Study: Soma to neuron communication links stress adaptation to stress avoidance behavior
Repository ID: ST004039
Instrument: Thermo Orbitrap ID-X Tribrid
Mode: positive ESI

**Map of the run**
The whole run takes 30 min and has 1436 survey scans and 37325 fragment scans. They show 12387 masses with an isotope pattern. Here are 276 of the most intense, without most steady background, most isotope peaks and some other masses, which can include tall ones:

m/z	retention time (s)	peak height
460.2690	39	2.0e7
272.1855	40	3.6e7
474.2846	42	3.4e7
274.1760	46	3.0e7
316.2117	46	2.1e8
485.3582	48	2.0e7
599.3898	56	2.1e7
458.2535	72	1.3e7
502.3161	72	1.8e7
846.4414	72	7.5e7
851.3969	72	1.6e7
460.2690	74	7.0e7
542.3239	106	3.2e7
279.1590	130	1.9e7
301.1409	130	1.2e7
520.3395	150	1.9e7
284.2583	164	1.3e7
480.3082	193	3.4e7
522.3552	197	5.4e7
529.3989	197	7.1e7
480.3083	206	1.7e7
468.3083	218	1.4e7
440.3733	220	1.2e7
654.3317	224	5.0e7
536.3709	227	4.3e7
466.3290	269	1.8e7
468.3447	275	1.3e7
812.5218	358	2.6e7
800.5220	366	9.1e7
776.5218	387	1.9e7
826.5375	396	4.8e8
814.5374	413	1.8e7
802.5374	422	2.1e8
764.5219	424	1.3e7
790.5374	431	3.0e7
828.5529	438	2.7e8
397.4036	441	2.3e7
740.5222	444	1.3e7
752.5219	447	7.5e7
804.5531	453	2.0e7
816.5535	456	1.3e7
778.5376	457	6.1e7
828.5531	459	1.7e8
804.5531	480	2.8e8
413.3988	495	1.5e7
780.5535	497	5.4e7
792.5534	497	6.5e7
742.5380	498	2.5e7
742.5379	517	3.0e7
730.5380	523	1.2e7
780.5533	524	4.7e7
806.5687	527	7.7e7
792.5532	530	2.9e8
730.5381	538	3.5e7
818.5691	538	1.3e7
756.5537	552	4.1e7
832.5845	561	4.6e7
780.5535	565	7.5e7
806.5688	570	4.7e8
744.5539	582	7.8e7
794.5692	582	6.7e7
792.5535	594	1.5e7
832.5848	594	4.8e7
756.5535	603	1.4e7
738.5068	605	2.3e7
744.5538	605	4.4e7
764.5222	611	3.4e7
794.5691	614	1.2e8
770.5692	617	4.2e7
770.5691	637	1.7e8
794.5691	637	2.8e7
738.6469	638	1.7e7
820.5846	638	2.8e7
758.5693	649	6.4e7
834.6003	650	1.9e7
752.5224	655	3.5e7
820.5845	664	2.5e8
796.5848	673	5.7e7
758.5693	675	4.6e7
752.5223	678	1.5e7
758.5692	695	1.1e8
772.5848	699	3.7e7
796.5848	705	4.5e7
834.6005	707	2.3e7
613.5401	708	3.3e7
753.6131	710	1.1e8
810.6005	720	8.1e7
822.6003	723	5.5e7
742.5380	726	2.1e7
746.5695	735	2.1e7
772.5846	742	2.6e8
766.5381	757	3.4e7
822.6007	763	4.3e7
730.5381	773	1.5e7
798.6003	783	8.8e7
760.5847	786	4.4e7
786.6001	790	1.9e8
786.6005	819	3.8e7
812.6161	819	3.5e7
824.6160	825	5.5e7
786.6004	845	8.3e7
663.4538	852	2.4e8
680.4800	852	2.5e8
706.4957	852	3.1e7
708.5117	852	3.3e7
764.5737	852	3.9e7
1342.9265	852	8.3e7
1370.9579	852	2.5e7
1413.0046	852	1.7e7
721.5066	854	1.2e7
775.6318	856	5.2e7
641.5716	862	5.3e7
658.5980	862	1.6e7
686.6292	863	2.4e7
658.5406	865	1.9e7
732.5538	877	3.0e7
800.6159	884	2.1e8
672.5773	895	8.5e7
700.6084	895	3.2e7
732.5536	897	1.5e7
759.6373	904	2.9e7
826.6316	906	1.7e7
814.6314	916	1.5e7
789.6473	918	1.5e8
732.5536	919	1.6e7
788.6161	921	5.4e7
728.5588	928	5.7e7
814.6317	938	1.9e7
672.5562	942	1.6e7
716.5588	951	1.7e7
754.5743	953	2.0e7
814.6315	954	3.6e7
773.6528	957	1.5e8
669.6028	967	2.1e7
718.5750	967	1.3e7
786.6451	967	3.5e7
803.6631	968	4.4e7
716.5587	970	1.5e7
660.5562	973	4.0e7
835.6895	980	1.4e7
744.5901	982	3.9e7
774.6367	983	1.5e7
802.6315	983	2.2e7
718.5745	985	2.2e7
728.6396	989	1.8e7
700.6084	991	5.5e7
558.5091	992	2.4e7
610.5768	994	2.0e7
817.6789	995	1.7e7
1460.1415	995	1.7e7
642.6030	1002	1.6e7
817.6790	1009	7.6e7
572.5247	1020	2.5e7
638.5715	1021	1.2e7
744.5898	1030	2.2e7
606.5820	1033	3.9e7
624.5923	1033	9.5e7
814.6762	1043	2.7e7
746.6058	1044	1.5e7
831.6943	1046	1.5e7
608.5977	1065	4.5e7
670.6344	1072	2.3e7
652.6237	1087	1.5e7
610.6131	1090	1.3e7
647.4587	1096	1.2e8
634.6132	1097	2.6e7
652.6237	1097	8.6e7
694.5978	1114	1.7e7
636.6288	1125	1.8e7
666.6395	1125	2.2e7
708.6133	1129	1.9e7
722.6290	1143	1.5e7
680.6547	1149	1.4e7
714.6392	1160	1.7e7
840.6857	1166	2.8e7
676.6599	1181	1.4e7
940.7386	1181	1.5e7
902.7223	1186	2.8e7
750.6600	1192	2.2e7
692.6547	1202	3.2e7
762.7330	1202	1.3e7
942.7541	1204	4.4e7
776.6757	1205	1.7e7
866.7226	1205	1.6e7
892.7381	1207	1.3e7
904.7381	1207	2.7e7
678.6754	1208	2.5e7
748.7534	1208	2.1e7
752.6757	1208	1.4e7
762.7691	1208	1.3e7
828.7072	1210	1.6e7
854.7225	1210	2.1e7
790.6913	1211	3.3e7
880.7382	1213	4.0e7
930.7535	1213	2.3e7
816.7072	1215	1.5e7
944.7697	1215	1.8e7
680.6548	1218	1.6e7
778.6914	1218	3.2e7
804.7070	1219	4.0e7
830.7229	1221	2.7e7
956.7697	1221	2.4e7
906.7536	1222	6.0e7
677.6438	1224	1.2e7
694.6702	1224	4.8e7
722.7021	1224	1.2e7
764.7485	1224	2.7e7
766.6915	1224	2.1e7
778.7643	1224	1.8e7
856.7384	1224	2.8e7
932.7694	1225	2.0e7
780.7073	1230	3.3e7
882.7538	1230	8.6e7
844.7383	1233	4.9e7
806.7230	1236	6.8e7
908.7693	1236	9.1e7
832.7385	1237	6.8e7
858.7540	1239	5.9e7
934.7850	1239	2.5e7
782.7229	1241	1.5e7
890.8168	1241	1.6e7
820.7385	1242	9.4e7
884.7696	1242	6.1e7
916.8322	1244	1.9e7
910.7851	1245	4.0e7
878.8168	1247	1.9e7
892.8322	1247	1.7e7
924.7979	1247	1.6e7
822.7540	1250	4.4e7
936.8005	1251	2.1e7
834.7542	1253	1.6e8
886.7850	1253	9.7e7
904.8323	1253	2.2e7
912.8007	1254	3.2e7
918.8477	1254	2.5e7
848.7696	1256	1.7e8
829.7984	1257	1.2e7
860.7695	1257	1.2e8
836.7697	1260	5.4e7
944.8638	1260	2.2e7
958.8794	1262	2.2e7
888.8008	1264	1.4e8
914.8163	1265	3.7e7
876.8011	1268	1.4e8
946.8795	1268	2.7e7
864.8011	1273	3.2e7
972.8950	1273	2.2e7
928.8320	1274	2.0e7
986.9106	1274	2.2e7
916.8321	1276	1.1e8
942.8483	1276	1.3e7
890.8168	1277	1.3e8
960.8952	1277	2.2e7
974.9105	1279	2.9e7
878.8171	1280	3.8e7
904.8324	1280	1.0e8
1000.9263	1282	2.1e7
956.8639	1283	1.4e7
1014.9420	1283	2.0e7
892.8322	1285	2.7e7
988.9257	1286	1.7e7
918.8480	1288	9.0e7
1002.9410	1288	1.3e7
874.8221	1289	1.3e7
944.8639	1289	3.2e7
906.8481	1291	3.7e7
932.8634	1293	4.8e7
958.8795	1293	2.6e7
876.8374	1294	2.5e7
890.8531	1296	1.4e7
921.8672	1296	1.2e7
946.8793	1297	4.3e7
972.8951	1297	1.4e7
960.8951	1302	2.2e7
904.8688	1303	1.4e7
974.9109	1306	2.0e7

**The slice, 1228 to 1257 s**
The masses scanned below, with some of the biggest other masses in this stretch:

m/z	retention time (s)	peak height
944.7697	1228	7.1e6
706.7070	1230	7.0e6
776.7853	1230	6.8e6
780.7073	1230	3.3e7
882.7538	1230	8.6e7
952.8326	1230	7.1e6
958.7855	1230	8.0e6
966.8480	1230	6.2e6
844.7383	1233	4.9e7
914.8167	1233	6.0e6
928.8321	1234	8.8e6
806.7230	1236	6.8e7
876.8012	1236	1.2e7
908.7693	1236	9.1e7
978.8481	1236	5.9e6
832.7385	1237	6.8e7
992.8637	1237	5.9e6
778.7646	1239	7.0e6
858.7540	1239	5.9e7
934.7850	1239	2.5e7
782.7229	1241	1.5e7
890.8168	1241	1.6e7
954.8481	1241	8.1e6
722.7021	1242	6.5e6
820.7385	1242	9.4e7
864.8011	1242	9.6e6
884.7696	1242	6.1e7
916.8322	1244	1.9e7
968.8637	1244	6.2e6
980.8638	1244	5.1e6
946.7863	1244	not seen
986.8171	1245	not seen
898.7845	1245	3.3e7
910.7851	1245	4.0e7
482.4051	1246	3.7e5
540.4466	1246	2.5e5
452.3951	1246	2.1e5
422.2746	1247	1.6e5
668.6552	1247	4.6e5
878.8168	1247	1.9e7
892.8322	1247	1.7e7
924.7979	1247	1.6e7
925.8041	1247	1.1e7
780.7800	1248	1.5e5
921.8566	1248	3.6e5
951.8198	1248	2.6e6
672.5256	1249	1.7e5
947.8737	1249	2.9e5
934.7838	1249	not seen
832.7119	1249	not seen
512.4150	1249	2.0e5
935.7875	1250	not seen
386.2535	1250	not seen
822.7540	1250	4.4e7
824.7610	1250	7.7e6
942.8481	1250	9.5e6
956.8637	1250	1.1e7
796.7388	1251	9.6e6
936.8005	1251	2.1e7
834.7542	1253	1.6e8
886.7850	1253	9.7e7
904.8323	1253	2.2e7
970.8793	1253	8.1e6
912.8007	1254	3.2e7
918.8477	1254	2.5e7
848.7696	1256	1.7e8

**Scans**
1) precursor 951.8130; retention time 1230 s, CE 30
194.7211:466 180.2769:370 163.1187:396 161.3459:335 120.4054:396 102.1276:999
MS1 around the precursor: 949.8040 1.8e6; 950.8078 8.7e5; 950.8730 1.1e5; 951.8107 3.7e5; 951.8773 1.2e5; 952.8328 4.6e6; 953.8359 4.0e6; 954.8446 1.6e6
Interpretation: Ion formula probably C60H107N2O6+. Another ion of the same compound would help confirm this.

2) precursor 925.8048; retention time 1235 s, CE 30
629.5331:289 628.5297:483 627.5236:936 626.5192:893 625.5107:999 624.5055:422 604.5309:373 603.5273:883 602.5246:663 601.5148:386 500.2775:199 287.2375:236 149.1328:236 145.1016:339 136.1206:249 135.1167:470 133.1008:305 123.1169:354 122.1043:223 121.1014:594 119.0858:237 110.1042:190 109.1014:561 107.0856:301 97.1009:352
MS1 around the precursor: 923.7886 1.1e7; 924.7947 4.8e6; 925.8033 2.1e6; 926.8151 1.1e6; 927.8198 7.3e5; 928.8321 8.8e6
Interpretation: Ion formula probably C59H106NO6+. The selected precursor is its M+1 isotope peak.

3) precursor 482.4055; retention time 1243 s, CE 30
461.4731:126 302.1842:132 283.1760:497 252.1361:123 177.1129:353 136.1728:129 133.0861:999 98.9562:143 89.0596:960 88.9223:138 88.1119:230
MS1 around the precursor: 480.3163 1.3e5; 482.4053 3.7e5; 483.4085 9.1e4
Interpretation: Ion formula C25H56NO7+; adduct and structure open. Confidence 0.98. Likely class: Organooxygen compounds. This scan alone may not settle the call.

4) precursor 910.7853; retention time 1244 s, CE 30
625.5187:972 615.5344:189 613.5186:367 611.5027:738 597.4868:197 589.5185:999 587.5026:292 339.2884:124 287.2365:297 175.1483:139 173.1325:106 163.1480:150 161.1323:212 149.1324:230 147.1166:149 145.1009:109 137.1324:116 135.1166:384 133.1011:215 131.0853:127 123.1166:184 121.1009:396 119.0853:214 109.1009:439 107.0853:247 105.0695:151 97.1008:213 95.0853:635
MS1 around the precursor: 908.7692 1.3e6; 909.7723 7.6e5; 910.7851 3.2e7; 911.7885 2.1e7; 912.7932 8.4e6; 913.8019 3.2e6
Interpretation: [M+NH4]+ of TG 55:6, C58H100O6 (rule-based lipid annotation).
Assigned peaks:
625.5187: C41H69O4+
615.5344: C40H71O4+
613.5186: C40H69O4+
611.5027: C40H67O4+
597.4868: C39H65O4+
589.5185: C38H69O4+
587.5026: C38H67O4+
339.2884: C21H39O3+
287.2365: C20H31O+
175.1483: C13H19+
173.1325: C13H17+
163.1480: C12H19+
161.1323: C12H17+
149.1324: C11H17+
147.1166: C11H15+
145.1009: C11H13+
137.1324: C10H17+
135.1166: C10H15+
133.1011: C10H13+
131.0853: C10H11+
123.1166: C9H15+
121.1009: C9H13+
119.0853: C9H11+
109.1009: C8H13+
107.0853: C8H11+
105.0695: C8H9+
97.1008: C7H13+
95.0853: C7H11+

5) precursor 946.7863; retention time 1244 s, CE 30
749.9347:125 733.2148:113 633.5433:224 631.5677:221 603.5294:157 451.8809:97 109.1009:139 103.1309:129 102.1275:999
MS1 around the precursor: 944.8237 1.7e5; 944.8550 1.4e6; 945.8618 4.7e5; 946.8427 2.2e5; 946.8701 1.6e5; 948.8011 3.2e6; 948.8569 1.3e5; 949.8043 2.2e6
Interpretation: Ion formula probably C61H104NO6+. Confidence 0.75.
Assigned peaks:
633.5433: C40H73O5+
631.5677: C44H73NO+•
109.1009: C8H13+

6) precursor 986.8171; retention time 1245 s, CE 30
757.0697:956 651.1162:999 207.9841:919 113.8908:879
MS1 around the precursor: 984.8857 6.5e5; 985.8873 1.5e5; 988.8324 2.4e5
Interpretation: Ion formula probably C64H108NO6+. Much of the strong signal is not assigned to this ion.

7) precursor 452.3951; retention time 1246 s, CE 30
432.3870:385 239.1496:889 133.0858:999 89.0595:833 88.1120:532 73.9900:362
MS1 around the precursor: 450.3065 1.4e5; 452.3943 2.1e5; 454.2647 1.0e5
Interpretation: Ion formula probably C24H54NO6+. Confidence 0.80. Likely class: Organooxygen compounds.

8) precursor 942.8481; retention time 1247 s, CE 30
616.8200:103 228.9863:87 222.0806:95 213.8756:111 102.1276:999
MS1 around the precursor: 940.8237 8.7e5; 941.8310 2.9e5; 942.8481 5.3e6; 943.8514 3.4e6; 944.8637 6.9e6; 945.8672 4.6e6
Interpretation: Ion formula probably C60H112NO6+. Confidence 0.90. Likely class: Glycerolipids.

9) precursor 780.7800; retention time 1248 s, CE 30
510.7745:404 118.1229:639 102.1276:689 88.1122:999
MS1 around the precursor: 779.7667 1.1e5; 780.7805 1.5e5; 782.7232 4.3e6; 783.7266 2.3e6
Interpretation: Ion formula probably C50H102NO4+. Confidence 0.72.

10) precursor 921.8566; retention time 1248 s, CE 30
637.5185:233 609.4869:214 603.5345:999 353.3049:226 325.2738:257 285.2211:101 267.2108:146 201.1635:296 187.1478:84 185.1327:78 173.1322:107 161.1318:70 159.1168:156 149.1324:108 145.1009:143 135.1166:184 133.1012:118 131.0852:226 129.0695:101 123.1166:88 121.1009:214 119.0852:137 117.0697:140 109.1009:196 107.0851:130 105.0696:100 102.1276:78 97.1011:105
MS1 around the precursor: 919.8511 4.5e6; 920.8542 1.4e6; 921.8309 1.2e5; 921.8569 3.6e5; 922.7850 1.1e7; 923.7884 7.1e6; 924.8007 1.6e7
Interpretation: Ion formula probably C57H113N2O6+. Another ion of the same compound would help confirm this. Confidence 0.55.
Assigned peaks:
353.3049: C22H41O3+
325.2738: C20H37O3+
285.2211: C20H29O+
267.2108: C20H27+
201.1635: C15H21+
187.1478: C14H19+
185.1327: C14H17+
173.1322: C13H17+
161.1318: C12H17+
159.1168: C12H15+
149.1324: C11H17+
145.1009: C11H13+
135.1166: C10H15+
133.1012: C10H13+
131.0852: C10H11+
129.0695: C10H9+
123.1166: C9H15+
121.1009: C9H13+
119.0852: C9H11+
117.0697: C9H9+
109.1009: C8H13+
107.0851: C8H11+
105.0696: C8H9+
102.1276: C6H16N+
97.1011: C7H13+

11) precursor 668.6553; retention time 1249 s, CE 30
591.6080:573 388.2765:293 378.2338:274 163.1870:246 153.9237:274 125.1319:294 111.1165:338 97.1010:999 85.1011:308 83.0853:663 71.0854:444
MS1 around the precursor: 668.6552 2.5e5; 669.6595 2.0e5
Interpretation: Ion formula C42H86NO4+; adduct and structure open. Confidence 0.98.
Assigned peaks:
591.6080: C40H79O2+
125.1319: C9H17+
111.1165: C8H15+
97.1010: C7H13+
85.1011: C6H13+
83.0853: C6H11+
71.0854: C5H11+

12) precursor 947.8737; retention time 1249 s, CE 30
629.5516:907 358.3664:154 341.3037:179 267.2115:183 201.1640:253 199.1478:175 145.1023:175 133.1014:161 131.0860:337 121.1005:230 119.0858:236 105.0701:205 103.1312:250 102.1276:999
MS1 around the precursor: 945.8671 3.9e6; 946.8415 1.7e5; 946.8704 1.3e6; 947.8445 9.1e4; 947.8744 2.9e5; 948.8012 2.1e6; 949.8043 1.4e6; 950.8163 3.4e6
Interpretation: By mass alone: 133.1014 C10H13+, 121.1005 C9H13+, 105.0701 C8H9+, 102.1276 C6H16N+.

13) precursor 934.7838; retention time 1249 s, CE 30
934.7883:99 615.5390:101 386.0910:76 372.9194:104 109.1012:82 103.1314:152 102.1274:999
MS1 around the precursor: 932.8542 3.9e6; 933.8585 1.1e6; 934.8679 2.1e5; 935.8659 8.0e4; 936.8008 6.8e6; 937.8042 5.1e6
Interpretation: Ion formula probably C60H104NO6+. Confidence 0.80. Likely class: Glycerolipids. This scan alone may not settle the call.
Assigned peaks:
934.7883: precursor
109.1012: C8H13+

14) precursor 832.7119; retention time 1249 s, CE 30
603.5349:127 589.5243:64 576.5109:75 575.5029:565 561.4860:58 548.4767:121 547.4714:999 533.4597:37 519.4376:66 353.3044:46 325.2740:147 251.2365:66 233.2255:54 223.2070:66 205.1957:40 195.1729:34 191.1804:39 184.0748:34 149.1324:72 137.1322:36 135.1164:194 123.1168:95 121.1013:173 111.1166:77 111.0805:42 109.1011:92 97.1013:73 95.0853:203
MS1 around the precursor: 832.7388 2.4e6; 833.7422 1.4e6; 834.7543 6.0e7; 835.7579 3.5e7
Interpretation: By mass alone: 149.1324 C11H17+, 135.1164 C10H15+, 123.1168 C9H15+, 121.1013 C9H13+, 111.1166 C8H15+, 109.1011 C8H13+, 97.1013 C7H13+, 95.0853 C7H11+.

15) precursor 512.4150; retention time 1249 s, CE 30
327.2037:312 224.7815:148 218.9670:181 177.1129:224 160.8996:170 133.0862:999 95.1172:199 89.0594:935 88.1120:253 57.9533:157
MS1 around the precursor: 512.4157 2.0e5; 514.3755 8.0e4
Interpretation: Ion formula probably C26H58NO8+. This scan alone may not settle the call. Confidence 0.83.
Assigned peaks:
133.0862: C6H13O3+
89.0594: C4H9O2+

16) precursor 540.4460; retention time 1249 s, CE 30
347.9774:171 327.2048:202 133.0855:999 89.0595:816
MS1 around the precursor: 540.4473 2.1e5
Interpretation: Tentatively CCCCCCCCCCCCCCOCCOCCOCCOCCOCCOCCOCCO or a related isomer (C28H58O8, [M+NH4]+). Confidence 0.53. Likely class: Organooxygen compounds. This scan alone may not settle the call.

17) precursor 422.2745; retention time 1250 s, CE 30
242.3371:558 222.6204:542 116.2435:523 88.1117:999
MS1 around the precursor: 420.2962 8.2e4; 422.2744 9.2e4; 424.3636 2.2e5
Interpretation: Ion formula probably C20H40NO8+. Another ion of the same compound would help confirm this. Much of the strong signal is not assigned to this ion.

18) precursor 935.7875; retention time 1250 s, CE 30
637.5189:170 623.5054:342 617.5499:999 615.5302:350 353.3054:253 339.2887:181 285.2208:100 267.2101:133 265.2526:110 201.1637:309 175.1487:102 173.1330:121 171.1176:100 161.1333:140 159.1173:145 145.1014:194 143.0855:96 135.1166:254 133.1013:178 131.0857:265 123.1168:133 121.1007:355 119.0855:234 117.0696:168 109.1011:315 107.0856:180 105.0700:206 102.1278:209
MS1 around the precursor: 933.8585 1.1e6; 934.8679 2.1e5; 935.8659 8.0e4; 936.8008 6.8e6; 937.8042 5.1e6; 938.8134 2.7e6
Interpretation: Ion formula probably C60H104NO6+. The selected precursor is its M+1 isotope peak. Confidence 0.77.

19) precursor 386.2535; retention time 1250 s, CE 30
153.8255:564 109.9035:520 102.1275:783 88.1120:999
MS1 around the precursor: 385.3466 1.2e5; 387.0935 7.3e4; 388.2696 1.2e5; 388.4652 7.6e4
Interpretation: Ion formula probably C20H36NO6+. Confidence 0.89.
Assigned peaks:
102.1275: C6H16N+
88.1120: C5H14N+

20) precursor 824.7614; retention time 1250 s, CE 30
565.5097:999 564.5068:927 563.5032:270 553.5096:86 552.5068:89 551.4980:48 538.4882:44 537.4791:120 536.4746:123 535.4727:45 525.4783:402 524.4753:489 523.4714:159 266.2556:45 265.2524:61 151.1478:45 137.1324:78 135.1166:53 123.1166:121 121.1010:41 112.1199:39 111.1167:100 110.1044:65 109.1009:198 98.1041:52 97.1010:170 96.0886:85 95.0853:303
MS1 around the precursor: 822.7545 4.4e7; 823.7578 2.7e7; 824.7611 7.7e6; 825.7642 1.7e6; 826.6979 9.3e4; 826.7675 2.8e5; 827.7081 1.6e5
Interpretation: Ion formula probably C51H100NO6+. The selected precursor is its M+2 isotope peak.

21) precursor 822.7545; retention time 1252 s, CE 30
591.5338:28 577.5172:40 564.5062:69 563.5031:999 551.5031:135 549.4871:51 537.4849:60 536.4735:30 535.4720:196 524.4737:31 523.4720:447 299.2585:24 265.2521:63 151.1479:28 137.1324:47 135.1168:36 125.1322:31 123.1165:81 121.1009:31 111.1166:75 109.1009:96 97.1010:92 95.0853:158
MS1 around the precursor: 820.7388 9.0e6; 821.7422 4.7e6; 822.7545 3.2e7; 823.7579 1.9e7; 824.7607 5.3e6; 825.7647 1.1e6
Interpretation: Lipid: TG 48:1 (C51H96O6, [M+NH4]+).
Assigned peaks:
563.5031: C36H67O4+
551.5031: C35H67O4+
549.4871: C35H65O4+
535.4720: C34H63O4+
523.4720: C33H63O4+
265.2521: C18H33O+
137.1324: C10H17+
123.1165: C9H15+
111.1166: C8H15+
109.1009: C8H13+
97.1010: C7H13+
95.0853: C7H11+

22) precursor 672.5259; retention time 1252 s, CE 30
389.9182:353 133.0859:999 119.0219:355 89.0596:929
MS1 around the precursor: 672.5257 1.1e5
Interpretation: Ion formula probably C34H74NO11+. Confidence 0.72.
Assigned peaks:
133.0859: C6H13O3+
89.0596: C4H9O2+

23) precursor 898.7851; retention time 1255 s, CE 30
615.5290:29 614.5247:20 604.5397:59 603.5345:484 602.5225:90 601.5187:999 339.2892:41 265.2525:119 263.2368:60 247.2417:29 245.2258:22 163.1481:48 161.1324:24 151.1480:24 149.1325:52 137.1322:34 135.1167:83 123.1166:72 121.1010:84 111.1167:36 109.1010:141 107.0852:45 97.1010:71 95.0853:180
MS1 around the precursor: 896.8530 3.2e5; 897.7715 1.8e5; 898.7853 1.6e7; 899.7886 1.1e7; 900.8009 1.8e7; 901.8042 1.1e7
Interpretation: Likely formula C57H100O6 ([M+NH4]+, ion C57H104NO6+). Confidence 0.96. Likely class: Glycerolipids.
Assigned peaks:
603.5345: C39H71O4+
601.5187: C39H69O4+
339.2892: C21H39O3+
265.2525: C18H33O+
263.2368: C18H31O+
163.1481: C12H19+
149.1325: C11H17+
135.1167: C10H15+
123.1166: C9H15+
121.1010: C9H13+
109.1010: C8H13+
107.0852: C8H11+
97.1010: C7H13+
95.0853: C7H11+

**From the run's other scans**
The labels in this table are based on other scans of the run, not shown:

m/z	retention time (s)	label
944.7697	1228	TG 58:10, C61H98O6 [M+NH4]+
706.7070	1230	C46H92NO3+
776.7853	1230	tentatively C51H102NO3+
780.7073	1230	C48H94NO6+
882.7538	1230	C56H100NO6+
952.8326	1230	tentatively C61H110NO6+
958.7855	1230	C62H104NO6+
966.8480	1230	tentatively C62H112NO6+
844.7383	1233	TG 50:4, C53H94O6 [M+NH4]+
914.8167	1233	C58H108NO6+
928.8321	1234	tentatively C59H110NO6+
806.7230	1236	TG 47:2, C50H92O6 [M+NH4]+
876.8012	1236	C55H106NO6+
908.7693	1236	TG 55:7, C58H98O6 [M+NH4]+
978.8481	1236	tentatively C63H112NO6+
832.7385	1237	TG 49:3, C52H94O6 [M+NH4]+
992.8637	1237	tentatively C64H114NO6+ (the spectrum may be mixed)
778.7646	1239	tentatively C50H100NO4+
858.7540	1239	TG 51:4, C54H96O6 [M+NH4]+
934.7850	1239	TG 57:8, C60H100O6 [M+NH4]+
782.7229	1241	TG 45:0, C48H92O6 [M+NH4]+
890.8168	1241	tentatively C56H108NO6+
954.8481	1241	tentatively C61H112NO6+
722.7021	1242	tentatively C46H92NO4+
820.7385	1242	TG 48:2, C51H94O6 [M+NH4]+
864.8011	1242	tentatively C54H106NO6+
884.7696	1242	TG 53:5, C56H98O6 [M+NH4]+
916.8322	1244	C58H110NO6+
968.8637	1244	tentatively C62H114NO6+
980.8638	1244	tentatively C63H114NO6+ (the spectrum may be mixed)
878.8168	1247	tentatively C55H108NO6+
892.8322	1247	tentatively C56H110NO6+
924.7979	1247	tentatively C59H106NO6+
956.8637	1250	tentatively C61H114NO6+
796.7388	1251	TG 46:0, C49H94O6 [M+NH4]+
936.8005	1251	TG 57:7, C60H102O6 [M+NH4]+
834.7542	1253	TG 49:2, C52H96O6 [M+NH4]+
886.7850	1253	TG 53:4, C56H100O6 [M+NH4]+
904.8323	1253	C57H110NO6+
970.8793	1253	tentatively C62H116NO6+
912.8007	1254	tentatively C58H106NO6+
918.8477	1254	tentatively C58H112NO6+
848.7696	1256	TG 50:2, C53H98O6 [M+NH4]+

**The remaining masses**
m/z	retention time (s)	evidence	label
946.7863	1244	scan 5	tentatively C61H104NO6+ (not in the survey scan, so doubtful)
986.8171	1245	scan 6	tentatively C64H108NO6+ (the spectrum may be mixed) (not in the survey scan, so doubtful)
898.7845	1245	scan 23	probably C57H100O6 [M+NH4]+
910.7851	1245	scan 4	TG 55:6, C58H100O6 [M+NH4]+
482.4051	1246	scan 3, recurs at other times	probably C25H56NO7+ (perhaps background, or a peak's tail)
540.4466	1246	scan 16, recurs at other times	tentatively CCCCCCCCCCCCCCOCCOCCOCCOCCOCCOCCOCCO or an isomer, C28H58O8 [M+NH4]+, usually a lab contaminant (perhaps background, or a peak's tail)
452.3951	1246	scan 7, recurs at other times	tentatively C24H54NO6+ (perhaps background, or a peak's tail)
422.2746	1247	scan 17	tentatively C20H40NO8+ (the spectrum may be mixed)
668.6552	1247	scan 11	C42H86NO4+
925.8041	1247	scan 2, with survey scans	probably an isotope peak of 924.7979
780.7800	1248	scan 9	tentatively C50H102NO4+
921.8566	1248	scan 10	tentatively C57H113N2O6+
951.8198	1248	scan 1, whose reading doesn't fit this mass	unknown
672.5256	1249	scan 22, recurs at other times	tentatively C34H74NO11+ (perhaps background, or a peak's tail)
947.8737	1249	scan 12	unknown
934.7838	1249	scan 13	tentatively C60H104NO6+ (not in the survey scan, so doubtful)
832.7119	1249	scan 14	unknown
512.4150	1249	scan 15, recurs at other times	tentatively C26H58NO8+ (perhaps background, or a peak's tail)
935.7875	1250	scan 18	perhaps an isotope peak of C60H104NO6+ (not in the survey scan, so doubtful)
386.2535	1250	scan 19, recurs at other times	tentatively C20H36NO6+ (not in the survey scan, so doubtful) (perhaps background, or a peak's tail)
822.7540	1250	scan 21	TG 48:1, C51H96O6 [M+NH4]+
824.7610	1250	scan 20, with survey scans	probably an isotope peak of 822.7540
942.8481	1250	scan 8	tentatively C60H112NO6+